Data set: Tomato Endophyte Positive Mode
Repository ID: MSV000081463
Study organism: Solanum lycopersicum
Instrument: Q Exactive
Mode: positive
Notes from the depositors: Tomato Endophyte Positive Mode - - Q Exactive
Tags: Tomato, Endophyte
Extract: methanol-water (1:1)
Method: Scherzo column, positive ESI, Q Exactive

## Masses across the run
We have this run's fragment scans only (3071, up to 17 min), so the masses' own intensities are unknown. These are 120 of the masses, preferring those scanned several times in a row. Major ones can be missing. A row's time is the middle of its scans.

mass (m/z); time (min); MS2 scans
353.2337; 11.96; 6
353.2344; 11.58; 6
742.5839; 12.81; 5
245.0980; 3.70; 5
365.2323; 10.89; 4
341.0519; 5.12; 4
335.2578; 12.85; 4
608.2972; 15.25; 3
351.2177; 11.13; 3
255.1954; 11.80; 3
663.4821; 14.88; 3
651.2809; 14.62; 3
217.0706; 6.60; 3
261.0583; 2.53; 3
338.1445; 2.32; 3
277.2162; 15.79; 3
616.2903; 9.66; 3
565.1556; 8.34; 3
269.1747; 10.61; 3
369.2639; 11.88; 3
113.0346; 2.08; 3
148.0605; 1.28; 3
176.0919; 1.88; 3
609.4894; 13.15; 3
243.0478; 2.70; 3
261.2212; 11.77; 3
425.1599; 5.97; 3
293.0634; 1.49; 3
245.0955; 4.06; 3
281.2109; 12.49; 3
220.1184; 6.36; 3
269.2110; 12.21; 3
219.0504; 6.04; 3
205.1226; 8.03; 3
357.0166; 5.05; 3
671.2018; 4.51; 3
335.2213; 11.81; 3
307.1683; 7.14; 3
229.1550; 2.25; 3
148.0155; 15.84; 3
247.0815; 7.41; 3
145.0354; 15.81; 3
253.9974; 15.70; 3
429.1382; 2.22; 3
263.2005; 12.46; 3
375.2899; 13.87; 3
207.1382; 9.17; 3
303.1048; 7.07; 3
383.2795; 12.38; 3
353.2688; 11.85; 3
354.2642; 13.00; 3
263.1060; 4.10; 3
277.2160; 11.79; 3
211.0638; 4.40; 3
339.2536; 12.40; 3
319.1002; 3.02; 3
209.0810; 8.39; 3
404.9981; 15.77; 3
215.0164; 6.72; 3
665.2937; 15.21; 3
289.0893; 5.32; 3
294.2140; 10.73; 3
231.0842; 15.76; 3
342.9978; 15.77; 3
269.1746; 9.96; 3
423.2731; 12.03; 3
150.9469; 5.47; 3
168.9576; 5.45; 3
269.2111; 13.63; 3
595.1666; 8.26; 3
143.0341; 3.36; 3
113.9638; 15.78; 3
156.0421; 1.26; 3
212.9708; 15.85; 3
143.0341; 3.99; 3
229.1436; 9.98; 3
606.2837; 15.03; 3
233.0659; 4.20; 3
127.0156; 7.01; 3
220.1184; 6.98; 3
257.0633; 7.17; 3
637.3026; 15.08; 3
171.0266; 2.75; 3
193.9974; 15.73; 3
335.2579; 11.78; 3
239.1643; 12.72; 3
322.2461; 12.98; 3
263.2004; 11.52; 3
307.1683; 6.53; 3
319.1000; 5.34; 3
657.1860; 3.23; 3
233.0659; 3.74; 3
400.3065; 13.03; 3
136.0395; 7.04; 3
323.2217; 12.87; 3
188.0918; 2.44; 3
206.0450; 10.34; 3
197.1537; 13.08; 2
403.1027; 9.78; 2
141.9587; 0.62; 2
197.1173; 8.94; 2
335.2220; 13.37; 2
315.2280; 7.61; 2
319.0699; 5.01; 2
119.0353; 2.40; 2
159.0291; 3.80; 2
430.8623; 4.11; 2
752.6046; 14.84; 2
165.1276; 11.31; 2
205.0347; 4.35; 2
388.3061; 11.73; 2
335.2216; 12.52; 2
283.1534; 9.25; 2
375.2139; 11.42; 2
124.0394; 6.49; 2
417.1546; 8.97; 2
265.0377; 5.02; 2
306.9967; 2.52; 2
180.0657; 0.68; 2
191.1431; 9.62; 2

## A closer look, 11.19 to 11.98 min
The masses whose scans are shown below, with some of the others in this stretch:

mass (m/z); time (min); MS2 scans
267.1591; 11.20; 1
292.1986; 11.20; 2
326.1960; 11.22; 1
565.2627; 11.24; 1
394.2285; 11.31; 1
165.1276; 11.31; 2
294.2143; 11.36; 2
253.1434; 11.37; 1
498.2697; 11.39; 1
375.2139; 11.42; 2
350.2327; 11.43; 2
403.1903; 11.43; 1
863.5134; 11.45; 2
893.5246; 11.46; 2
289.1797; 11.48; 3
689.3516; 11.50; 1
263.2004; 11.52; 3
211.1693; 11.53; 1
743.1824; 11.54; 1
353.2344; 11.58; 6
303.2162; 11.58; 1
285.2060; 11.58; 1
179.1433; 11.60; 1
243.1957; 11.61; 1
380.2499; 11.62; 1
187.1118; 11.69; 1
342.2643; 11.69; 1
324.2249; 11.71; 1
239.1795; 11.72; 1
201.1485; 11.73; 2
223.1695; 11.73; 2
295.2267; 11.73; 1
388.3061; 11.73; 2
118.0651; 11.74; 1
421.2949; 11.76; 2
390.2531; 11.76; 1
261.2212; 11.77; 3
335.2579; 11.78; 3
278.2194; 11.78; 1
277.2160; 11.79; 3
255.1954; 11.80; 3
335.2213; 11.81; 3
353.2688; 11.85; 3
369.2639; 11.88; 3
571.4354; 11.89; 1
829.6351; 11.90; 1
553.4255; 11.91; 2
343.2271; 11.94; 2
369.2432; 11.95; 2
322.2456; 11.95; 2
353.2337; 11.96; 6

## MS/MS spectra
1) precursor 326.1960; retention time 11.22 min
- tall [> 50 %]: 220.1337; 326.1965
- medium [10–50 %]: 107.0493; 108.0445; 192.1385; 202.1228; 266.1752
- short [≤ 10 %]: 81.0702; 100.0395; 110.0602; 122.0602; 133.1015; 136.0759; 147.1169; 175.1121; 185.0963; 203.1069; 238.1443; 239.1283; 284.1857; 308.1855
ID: Ion C17H28NO5+, likely [M+H]+ of C17H27NO5; structure open. Confidence 0.76.
Peak formulas, by exact mass:
81.0702 C6H9+
100.0395 C4H6NO2+
107.0493 C7H7O+
108.0445 C6H6NO+
110.0602 C6H8NO+
122.0602 C7H8NO+
133.1015 C10H13+
136.0759 C8H10NO+
147.1169 C11H15+
175.1121 C12H15O+
192.1385 C12H18NO+
220.1337 C13H18NO2+
238.1443 C13H20NO3+ (loss of C4H8O2)
239.1283 C13H19O4+ (loss of C4H9NO)
266.1752 C15H24NO3+ (loss of C2H4O2)
284.1857 C15H26NO4+ (loss of C2H2O)
308.1855 C17H26NO4+ (loss of H2O)
326.1965 precursor

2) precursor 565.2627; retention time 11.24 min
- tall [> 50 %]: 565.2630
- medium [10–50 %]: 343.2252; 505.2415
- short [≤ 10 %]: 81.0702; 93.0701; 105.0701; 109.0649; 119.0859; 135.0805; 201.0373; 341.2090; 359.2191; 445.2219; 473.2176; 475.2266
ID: Ion C27H42NaO11+, likely [M+Na]+ of C27H42O11; structure open. Confidence 0.87.
Peak formulas, by exact mass:
81.0702 C6H9+
93.0701 C7H9+
105.0701 C8H9+
109.0649 C7H9O+
119.0859 C9H11+
135.0805 C9H11O+
201.0373 C6H10NaO6+
341.2090 C20H30NaO3+
343.2252 C20H32NaO3+
359.2191 C20H32NaO4+
505.2415 C25H38NaO9+ (loss of C2H4O2)
565.2630 precursor

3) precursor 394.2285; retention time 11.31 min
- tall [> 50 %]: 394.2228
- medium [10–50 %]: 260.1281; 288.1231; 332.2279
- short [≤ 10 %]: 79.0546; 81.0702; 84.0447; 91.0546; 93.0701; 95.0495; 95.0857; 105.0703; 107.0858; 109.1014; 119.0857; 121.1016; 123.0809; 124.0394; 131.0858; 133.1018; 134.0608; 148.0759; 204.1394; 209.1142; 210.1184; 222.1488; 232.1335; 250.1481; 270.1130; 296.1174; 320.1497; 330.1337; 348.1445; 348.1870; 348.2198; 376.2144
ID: Precursor loses C2H6O to 348.1870. Low-mass fragments fit 133.1018 C10H13+, 131.0858 C10H11+, 124.0394 C6H6NO2+, 123.0809 C8H11O+, 119.0857 C9H11+, 109.1014 C8H13+, 107.0858 C8H11+, 105.0703 C8H9+, 95.0857 C7H11+, 95.0495 C6H7O+, 93.0701 C7H9+, 91.0546 C7H7+, 84.0447 C4H6NO+, 81.0702 C6H9+, 79.0546 C6H7+. Commonly read as 91.0546 (benzyl or tropylium), 84.0447 (glutamate or glutamine fragment), though other structures fit.

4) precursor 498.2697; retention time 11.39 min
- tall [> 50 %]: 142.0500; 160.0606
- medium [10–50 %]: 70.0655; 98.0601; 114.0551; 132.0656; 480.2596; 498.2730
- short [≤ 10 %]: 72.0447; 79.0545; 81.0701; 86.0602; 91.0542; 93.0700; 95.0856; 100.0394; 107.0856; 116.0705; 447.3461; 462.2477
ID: Tentative composition C25H40NO9+. Confidence 0.86.
Peak formulas, by exact mass:
70.0655 C4H8N+
72.0447 C3H6NO+
79.0545 C6H7+
81.0701 C6H9+
86.0602 C4H8NO+
91.0542 C7H7+
93.0700 C7H9+
95.0856 C7H11+
98.0601 C5H8NO+
100.0394 C4H6NO2+
107.0856 C8H11+
114.0551 C5H8NO2+
116.0705 C5H10NO2+
132.0656 C5H10NO3+
142.0500 C6H8NO3+
160.0606 C6H10NO4+
462.2477 C25H36NO7+ (loss of 2 H2O)
480.2596 C25H38NO8+ (loss of H2O)
498.2730 precursor

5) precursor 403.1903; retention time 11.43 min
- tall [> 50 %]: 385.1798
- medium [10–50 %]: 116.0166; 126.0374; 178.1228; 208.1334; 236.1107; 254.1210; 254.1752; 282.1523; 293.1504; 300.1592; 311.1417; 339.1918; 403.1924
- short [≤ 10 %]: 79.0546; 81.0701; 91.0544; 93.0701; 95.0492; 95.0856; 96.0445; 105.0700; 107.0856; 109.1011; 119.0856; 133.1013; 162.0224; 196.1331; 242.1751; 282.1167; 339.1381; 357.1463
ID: Ion C18H31N2O6S+, likely [M+H]+ of C18H30N2O6S; structure open. Confidence 0.80.
Peak formulas, by exact mass:
79.0546 C6H7+
81.0701 C6H9+
91.0544 C7H7+
93.0701 C7H9+
95.0492 C6H7O+
95.0856 C7H11+
96.0445 C5H6NO+
105.0700 C8H9+
107.0856 C8H11+
109.1011 C8H13+
116.0166 C4H6NOS+
119.0856 C9H11+
126.0374 C6H8NS+
133.1013 C10H13+
162.0224 C5H8NO3S+
178.1228 C11H16NO+
196.1331 C11H18NO2+
208.1334 C12H18NO2+
236.1107 C13H18NOS+
242.1751 C13H24NO3+
254.1210 C13H20NO2S+
254.1752 C14H24NO3+
282.1167 C14H20NO3S+
282.1523 C15H24NO2S+
293.1504 C15H21N2O4+
300.1592 C18H22NO3+
311.1417 C15H23N2O3S+ (loss of C3H8O3)
339.1381 C16H23N2O4S+
339.1918 C17H27N2O5+ (loss of CH4OS)
385.1798 C18H29N2O5S+ (loss of H2O)
403.1924 precursor

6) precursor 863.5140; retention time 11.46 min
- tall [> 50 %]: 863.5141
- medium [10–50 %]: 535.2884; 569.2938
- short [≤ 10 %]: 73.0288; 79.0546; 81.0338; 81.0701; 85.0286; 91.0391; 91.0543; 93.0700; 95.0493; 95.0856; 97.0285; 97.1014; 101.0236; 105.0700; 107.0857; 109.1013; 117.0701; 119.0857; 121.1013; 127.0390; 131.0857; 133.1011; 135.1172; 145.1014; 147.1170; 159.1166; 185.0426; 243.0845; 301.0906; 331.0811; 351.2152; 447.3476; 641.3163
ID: Low-mass fragments fit 159.1166 C12H15+, 147.1170 C11H15+, 145.1014 C11H13+, 135.1172 C10H15+, 133.1011 C10H13+, 131.0857 C10H11+, 127.0390 C6H7O3+, 119.0857 C9H11+, 117.0701 C9H9+, 109.1013 C8H13+, 107.0857 C8H11+, 105.0700 C8H9+, 101.0236 C4H5O3+, 97.1014 C7H13+, 97.0285 C5H5O2+, 95.0856 C7H11+, 95.0493 C6H7O+, 93.0700 C7H9+, 91.0543 C7H7+, 91.0391 C3H7O3+, 85.0286 C4H5O2+, 81.0701 C6H9+, 81.0338 C5H5O+, 79.0546 C6H7+, 73.0288 C3H5O2+. Commonly read as 91.0543 (benzyl or tropylium), though other structures fit.

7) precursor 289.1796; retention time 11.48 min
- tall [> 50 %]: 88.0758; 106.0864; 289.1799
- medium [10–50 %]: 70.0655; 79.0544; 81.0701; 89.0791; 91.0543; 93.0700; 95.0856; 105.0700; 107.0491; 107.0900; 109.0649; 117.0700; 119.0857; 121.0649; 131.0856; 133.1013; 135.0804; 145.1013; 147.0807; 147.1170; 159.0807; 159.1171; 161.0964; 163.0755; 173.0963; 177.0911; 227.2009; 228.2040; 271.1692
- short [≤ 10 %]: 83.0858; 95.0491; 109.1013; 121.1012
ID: Precursor loses H2O to 271.1692. Low-mass fragments fit 159.1171 C12H15+, 147.1170 C11H15+, 145.1013 C11H13+, 133.1013 C10H13+, 131.0856 C10H11+, 121.0649 C8H9O+, 119.0857 C9H11+, 117.0700 C9H9+, 109.1013 C8H13+, 109.0649 C7H9O+, 105.0700 C8H9+, 95.0856 C7H11+, 93.0700 C7H9+, 91.0543 C7H7+, 88.0758 C4H10NO+, 83.0858 C6H11+, 81.0701 C6H9+, 79.0544 C6H7+, 70.0655 C4H8N+. Commonly read as 91.0543 (benzyl or tropylium), though other structures fit.

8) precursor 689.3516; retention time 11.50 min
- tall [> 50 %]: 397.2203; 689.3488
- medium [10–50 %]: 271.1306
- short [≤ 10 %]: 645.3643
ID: Tentative composition C35H54NaO12+. Confidence 0.61.
Peak formulas, by exact mass:
271.1306 C15H20NaO3+
397.2203 C19H34NaO7+
645.3643 C34H54NaO10+ (loss of CO2)
689.3488 precursor

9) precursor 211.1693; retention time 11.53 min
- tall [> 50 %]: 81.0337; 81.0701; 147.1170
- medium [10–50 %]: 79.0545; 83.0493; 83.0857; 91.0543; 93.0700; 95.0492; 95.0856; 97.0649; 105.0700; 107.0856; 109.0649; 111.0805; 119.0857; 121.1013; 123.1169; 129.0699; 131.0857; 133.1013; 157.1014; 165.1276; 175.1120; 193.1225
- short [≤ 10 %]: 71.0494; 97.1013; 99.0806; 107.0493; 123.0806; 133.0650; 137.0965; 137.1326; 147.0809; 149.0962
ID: Ion C13H23O2+, likely [M+H]+ of C13H22O2; structure open. Confidence 0.79.
Peak formulas, by exact mass:
71.0494 C4H7O+
79.0545 C6H7+
81.0337 C5H5O+
81.0701 C6H9+
83.0493 C5H7O+
83.0857 C6H11+
91.0543 C7H7+
93.0700 C7H9+
95.0492 C6H7O+
95.0856 C7H11+
97.0649 C6H9O+
97.1013 C7H13+
99.0806 C6H11O+
105.0700 C8H9+
107.0493 C7H7O+
107.0856 C8H11+
109.0649 C7H9O+
111.0805 C7H11O+
123.0806 C8H11O+ (loss of C5H12O)
123.1169 C9H15+ (loss of C4H8O2)
131.0857 C10H11+
133.1013 C10H13+
137.0965 C9H13O+ (loss of C4H10O)
137.1326 C10H17+ (loss of C3H6O2)
147.1170 C11H15+
149.0962 C10H13O+
165.1276 C11H17O+ (loss of C2H6O)

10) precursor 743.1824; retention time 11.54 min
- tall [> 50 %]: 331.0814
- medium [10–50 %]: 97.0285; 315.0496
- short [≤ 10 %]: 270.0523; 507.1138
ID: Candidate ion formulas, none certain: C35H35O18+ 0.88. If right, neutral C35H34O18, [M+H]+. Under C35H35O18+: assigned ions: 507.1138 C23H23O13+, 331.0814 C17H15O7+, 315.0496 C16H11O7+, 97.0285 C5H5O2+.

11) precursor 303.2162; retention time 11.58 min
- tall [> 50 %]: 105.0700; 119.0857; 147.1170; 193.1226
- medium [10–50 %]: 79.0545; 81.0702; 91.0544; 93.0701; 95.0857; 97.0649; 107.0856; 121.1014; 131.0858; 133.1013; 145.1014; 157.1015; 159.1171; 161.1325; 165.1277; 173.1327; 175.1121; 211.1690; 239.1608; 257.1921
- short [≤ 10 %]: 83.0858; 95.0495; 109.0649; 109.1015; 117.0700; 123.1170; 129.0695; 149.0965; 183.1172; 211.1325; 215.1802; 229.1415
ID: Tentative composition C16H31O5+. This ion alone may not settle the call. Confidence 0.73.
Peak formulas, by exact mass:
79.0545 C6H7+
81.0702 C6H9+
83.0858 C6H11+
91.0544 C7H7+
93.0701 C7H9+
95.0495 C6H7O+
95.0857 C7H11+
97.0649 C6H9O+
105.0700 C8H9+
107.0856 C8H11+
109.0649 C7H9O+
109.1015 C8H13+
117.0700 C9H9+
119.0857 C9H11+
123.1170 C9H15+
129.0695 C10H9+
131.0858 C10H11+
133.1013 C10H13+
145.1014 C11H13+
147.1170 C11H15+
149.0965 C10H13O+
157.1015 C12H13+
159.1171 C12H15+
161.1325 C12H17+
165.1277 C11H17O+
173.1327 C13H17+
211.1690 C13H23O2+ (loss of C3H8O3)

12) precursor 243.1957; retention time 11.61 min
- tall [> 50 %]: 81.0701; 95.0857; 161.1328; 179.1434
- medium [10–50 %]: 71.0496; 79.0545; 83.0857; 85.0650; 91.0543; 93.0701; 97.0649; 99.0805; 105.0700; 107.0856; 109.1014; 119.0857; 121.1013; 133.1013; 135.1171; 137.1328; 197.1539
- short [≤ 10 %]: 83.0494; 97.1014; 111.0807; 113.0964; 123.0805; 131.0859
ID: A weak lead: FA 12:1;O ethyl ester, C14H26O3, [M+H]+. Confidence 0.65.
Peak formulas, by exact mass:
71.0496 C4H7O+
79.0545 C6H7+
81.0701 C6H9+
83.0494 C5H7O+
83.0857 C6H11+
85.0650 C5H9O+
91.0543 C7H7+
93.0701 C7H9+
95.0857 C7H11+
97.0649 C6H9O+
97.1014 C7H13+
99.0805 C6H11O+
105.0700 C8H9+
107.0856 C8H11+
109.1014 C8H13+
111.0807 C7H11O+
113.0964 C7H13O+
119.0857 C9H11+
123.0805 C8H11O+
131.0859 C10H11+
133.1013 C10H13+
137.1328 C10H17+
161.1328 C12H17+
179.1434 C12H19O+
197.1539 C12H21O2+ (loss of C2H6O)

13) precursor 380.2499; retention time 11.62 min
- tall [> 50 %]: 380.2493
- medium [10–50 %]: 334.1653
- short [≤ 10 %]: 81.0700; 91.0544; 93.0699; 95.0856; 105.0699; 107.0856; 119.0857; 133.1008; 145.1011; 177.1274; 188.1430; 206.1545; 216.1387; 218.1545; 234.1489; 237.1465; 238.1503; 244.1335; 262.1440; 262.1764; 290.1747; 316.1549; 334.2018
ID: Low-mass fragments fit 119.0857 C9H11+, 107.0856 C8H11+, 105.0699 C8H9+, 95.0856 C7H11+, 93.0699 C7H9+, 91.0544 C7H7+, 81.0700 C6H9+.

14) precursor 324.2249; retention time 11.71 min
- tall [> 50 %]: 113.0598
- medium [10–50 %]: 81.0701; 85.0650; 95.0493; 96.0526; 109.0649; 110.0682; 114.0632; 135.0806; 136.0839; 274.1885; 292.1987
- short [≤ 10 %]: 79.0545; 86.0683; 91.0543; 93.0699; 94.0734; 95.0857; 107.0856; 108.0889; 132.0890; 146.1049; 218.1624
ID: Tentative composition C19H31O4+. What was isolated is the M+1 isotope of that ion. Confidence 0.61.

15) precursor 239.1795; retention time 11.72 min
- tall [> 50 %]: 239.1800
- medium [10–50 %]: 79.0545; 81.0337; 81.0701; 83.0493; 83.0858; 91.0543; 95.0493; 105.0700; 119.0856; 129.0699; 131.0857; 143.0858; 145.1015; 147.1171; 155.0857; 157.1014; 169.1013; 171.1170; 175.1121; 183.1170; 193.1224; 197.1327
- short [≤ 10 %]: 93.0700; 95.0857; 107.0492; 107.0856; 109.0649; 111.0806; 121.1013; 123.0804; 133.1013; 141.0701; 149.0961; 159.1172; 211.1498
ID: Composition C18H23+; not identified further. Confidence 0.96.
Peak formulas, by exact mass:
79.0545 C6H7+
81.0701 C6H9+
83.0858 C6H11+
91.0543 C7H7+
93.0700 C7H9+
95.0857 C7H11+
105.0700 C8H9+
107.0856 C8H11+
119.0856 C9H11+
129.0699 C10H9+
131.0857 C10H11+
133.1013 C10H13+
141.0701 C11H9+ (loss of C7H14)
143.0858 C11H11+ (loss of C7H12)
145.1015 C11H13+ (loss of C7H10)
147.1171 C11H15+ (loss of C7H8)
155.0857 C12H11+ (loss of C6H12)
157.1014 C12H13+ (loss of C6H10)
159.1172 C12H15+ (loss of C6H8)
169.1013 C13H13+ (loss of C5H10)
171.1170 C13H15+ (loss of C5H8)
183.1170 C14H15+ (loss of C4H8)
197.1327 C15H17+ (loss of C3H6)
239.1800 precursor

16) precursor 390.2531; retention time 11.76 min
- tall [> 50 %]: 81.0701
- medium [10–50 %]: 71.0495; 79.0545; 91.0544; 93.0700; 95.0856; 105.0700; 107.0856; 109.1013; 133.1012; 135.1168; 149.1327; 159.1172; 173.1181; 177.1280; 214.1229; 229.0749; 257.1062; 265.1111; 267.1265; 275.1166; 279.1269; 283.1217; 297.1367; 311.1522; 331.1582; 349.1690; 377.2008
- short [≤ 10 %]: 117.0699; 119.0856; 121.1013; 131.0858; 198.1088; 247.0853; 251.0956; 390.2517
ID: Low-mass fragments fit 173.1181 C9H17O3+, 159.1172 C12H15+, 149.1327 C11H17+, 135.1168 C10H15+, 133.1012 C10H13+, 131.0858 C10H11+, 119.0856 C9H11+, 117.0699 C9H9+, 109.1013 C8H13+, 107.0856 C8H11+, 105.0700 C8H9+, 95.0856 C7H11+, 93.0700 C7H9+, 91.0544 C7H7+, 81.0701 C6H9+, 79.0545 C6H7+, 71.0495 C4H7O+.

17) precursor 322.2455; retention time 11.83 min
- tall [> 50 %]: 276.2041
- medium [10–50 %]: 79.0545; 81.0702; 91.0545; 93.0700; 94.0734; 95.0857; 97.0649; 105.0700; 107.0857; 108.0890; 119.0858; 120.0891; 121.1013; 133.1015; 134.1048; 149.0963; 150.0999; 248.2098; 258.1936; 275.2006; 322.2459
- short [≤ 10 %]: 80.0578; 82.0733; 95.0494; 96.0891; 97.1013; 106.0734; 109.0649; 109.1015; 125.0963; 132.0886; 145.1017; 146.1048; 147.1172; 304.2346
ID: Tentative composition C20H33O3+. What was isolated is the M+1 isotope of that ion. Confidence 0.89.

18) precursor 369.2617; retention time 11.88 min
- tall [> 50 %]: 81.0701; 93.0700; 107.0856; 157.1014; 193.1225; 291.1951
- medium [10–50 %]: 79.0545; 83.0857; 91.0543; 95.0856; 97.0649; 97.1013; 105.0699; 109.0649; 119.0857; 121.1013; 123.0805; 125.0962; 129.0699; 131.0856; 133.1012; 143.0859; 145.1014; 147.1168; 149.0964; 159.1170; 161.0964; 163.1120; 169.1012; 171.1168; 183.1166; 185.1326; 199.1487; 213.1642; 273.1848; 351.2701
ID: Tentative composition C21H37O5+. This ion alone may not settle the call. Confidence 0.78.
Peak formulas, by exact mass:
79.0545 C6H7+
81.0701 C6H9+
83.0857 C6H11+
91.0543 C7H7+
93.0700 C7H9+
95.0856 C7H11+
97.0649 C6H9O+
97.1013 C7H13+
105.0699 C8H9+
107.0856 C8H11+
109.0649 C7H9O+
119.0857 C9H11+
123.0805 C8H11O+
125.0962 C8H13O+
129.0699 C10H9+
131.0856 C10H11+
133.1012 C10H13+
143.0859 C11H11+
145.1014 C11H13+
147.1168 C11H15+
149.0964 C10H13O+
157.1014 C12H13+
159.1170 C12H15+
161.0964 C11H13O+
163.1120 C11H15O+
169.1012 C13H13+
171.1168 C13H15+
183.1166 C14H15+
185.1326 C14H17+
193.1225 C12H17O2+
199.1487 C15H19+
273.1848 C18H25O2+
291.1951 C18H27O3+

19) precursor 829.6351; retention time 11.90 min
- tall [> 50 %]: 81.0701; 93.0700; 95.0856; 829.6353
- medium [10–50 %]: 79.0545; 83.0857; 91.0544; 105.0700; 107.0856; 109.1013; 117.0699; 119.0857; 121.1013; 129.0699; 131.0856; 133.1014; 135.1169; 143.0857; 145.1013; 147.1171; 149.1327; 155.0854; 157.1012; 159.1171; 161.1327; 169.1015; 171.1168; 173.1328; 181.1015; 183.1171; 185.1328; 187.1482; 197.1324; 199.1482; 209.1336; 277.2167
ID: Ion C54H85O6+, likely [2M+H]+ of C27H42O3; structure open. This ion alone may not settle the call. Confidence 0.74.
Peak formulas, by exact mass:
79.0545 C6H7+
81.0701 C6H9+
83.0857 C6H11+
91.0544 C7H7+
93.0700 C7H9+
95.0856 C7H11+
105.0700 C8H9+
107.0856 C8H11+
109.1013 C8H13+
117.0699 C9H9+
119.0857 C9H11+
129.0699 C10H9+
131.0856 C10H11+
133.1014 C10H13+
135.1169 C10H15+
143.0857 C11H11+
145.1013 C11H13+
147.1171 C11H15+
149.1327 C11H17+
155.0854 C12H11+
157.1012 C12H13+
159.1171 C12H15+
161.1327 C12H17+
169.1015 C13H13+
171.1168 C13H15+
173.1328 C13H17+
181.1015 C14H13+
183.1171 C14H15+
185.1328 C14H17+
187.1482 C14H19+
197.1324 C15H17+
199.1482 C15H19+
209.1336 C16H17+
277.2167 C18H29O2+
829.6353 precursor

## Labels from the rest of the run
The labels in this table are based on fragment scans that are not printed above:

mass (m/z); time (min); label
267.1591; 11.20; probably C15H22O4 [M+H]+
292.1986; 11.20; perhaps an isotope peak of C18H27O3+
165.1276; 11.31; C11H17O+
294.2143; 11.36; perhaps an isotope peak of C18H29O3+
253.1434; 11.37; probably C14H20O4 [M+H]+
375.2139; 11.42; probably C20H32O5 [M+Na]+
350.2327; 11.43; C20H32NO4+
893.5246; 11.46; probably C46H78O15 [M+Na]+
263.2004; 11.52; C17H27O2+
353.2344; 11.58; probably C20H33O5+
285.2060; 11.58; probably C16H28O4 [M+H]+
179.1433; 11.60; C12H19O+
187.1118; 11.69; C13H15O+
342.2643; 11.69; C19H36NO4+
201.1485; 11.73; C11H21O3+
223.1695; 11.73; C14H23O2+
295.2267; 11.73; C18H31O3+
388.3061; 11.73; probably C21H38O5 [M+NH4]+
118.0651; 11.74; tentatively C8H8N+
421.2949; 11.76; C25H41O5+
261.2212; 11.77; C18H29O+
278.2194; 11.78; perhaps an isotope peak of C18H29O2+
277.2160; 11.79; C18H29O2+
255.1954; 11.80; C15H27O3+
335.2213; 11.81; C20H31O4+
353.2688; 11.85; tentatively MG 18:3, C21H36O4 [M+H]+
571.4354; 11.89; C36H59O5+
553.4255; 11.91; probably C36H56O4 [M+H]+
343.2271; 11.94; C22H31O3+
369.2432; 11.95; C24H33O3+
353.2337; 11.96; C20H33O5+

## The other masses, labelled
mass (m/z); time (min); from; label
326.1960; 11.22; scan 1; probably C17H27NO5 [M+H]+
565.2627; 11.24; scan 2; probably C27H42O11 [M+Na]+
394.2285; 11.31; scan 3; unassigned
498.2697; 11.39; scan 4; tentatively C25H40NO9+
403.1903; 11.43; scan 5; probably C18H30N2O6S [M+H]+
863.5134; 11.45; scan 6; unassigned
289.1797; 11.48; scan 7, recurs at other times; unassigned (perhaps background, or a peak's tail)
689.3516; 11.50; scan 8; tentatively C35H54NaO12+
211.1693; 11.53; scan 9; probably C13H22O2 [M+H]+
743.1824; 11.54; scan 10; unassigned
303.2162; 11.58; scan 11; tentatively C16H31O5+
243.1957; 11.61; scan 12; tentatively FA 12:1;O ethyl ester, C14H26O3 [M+H]+
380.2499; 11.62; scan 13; unassigned
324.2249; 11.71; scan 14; perhaps an isotope peak of C19H31O4+
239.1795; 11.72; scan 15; C18H23+
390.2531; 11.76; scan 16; unassigned
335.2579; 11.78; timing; probably [M+H-H2O]+ of the molecule that gives 353.2688 (tentatively MG 18:3)
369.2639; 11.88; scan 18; tentatively C21H37O5+
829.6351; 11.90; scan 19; probably C27H42O3 [2M+H]+
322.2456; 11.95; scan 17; perhaps an isotope peak of C20H33O3+

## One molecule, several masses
- At 11.85 min, 2 masses probably come from one molecule, tentatively MG 18:3 (C21H36O4): 353.2688 [M+H]+ and 335.2579 [M+H-H2O]+.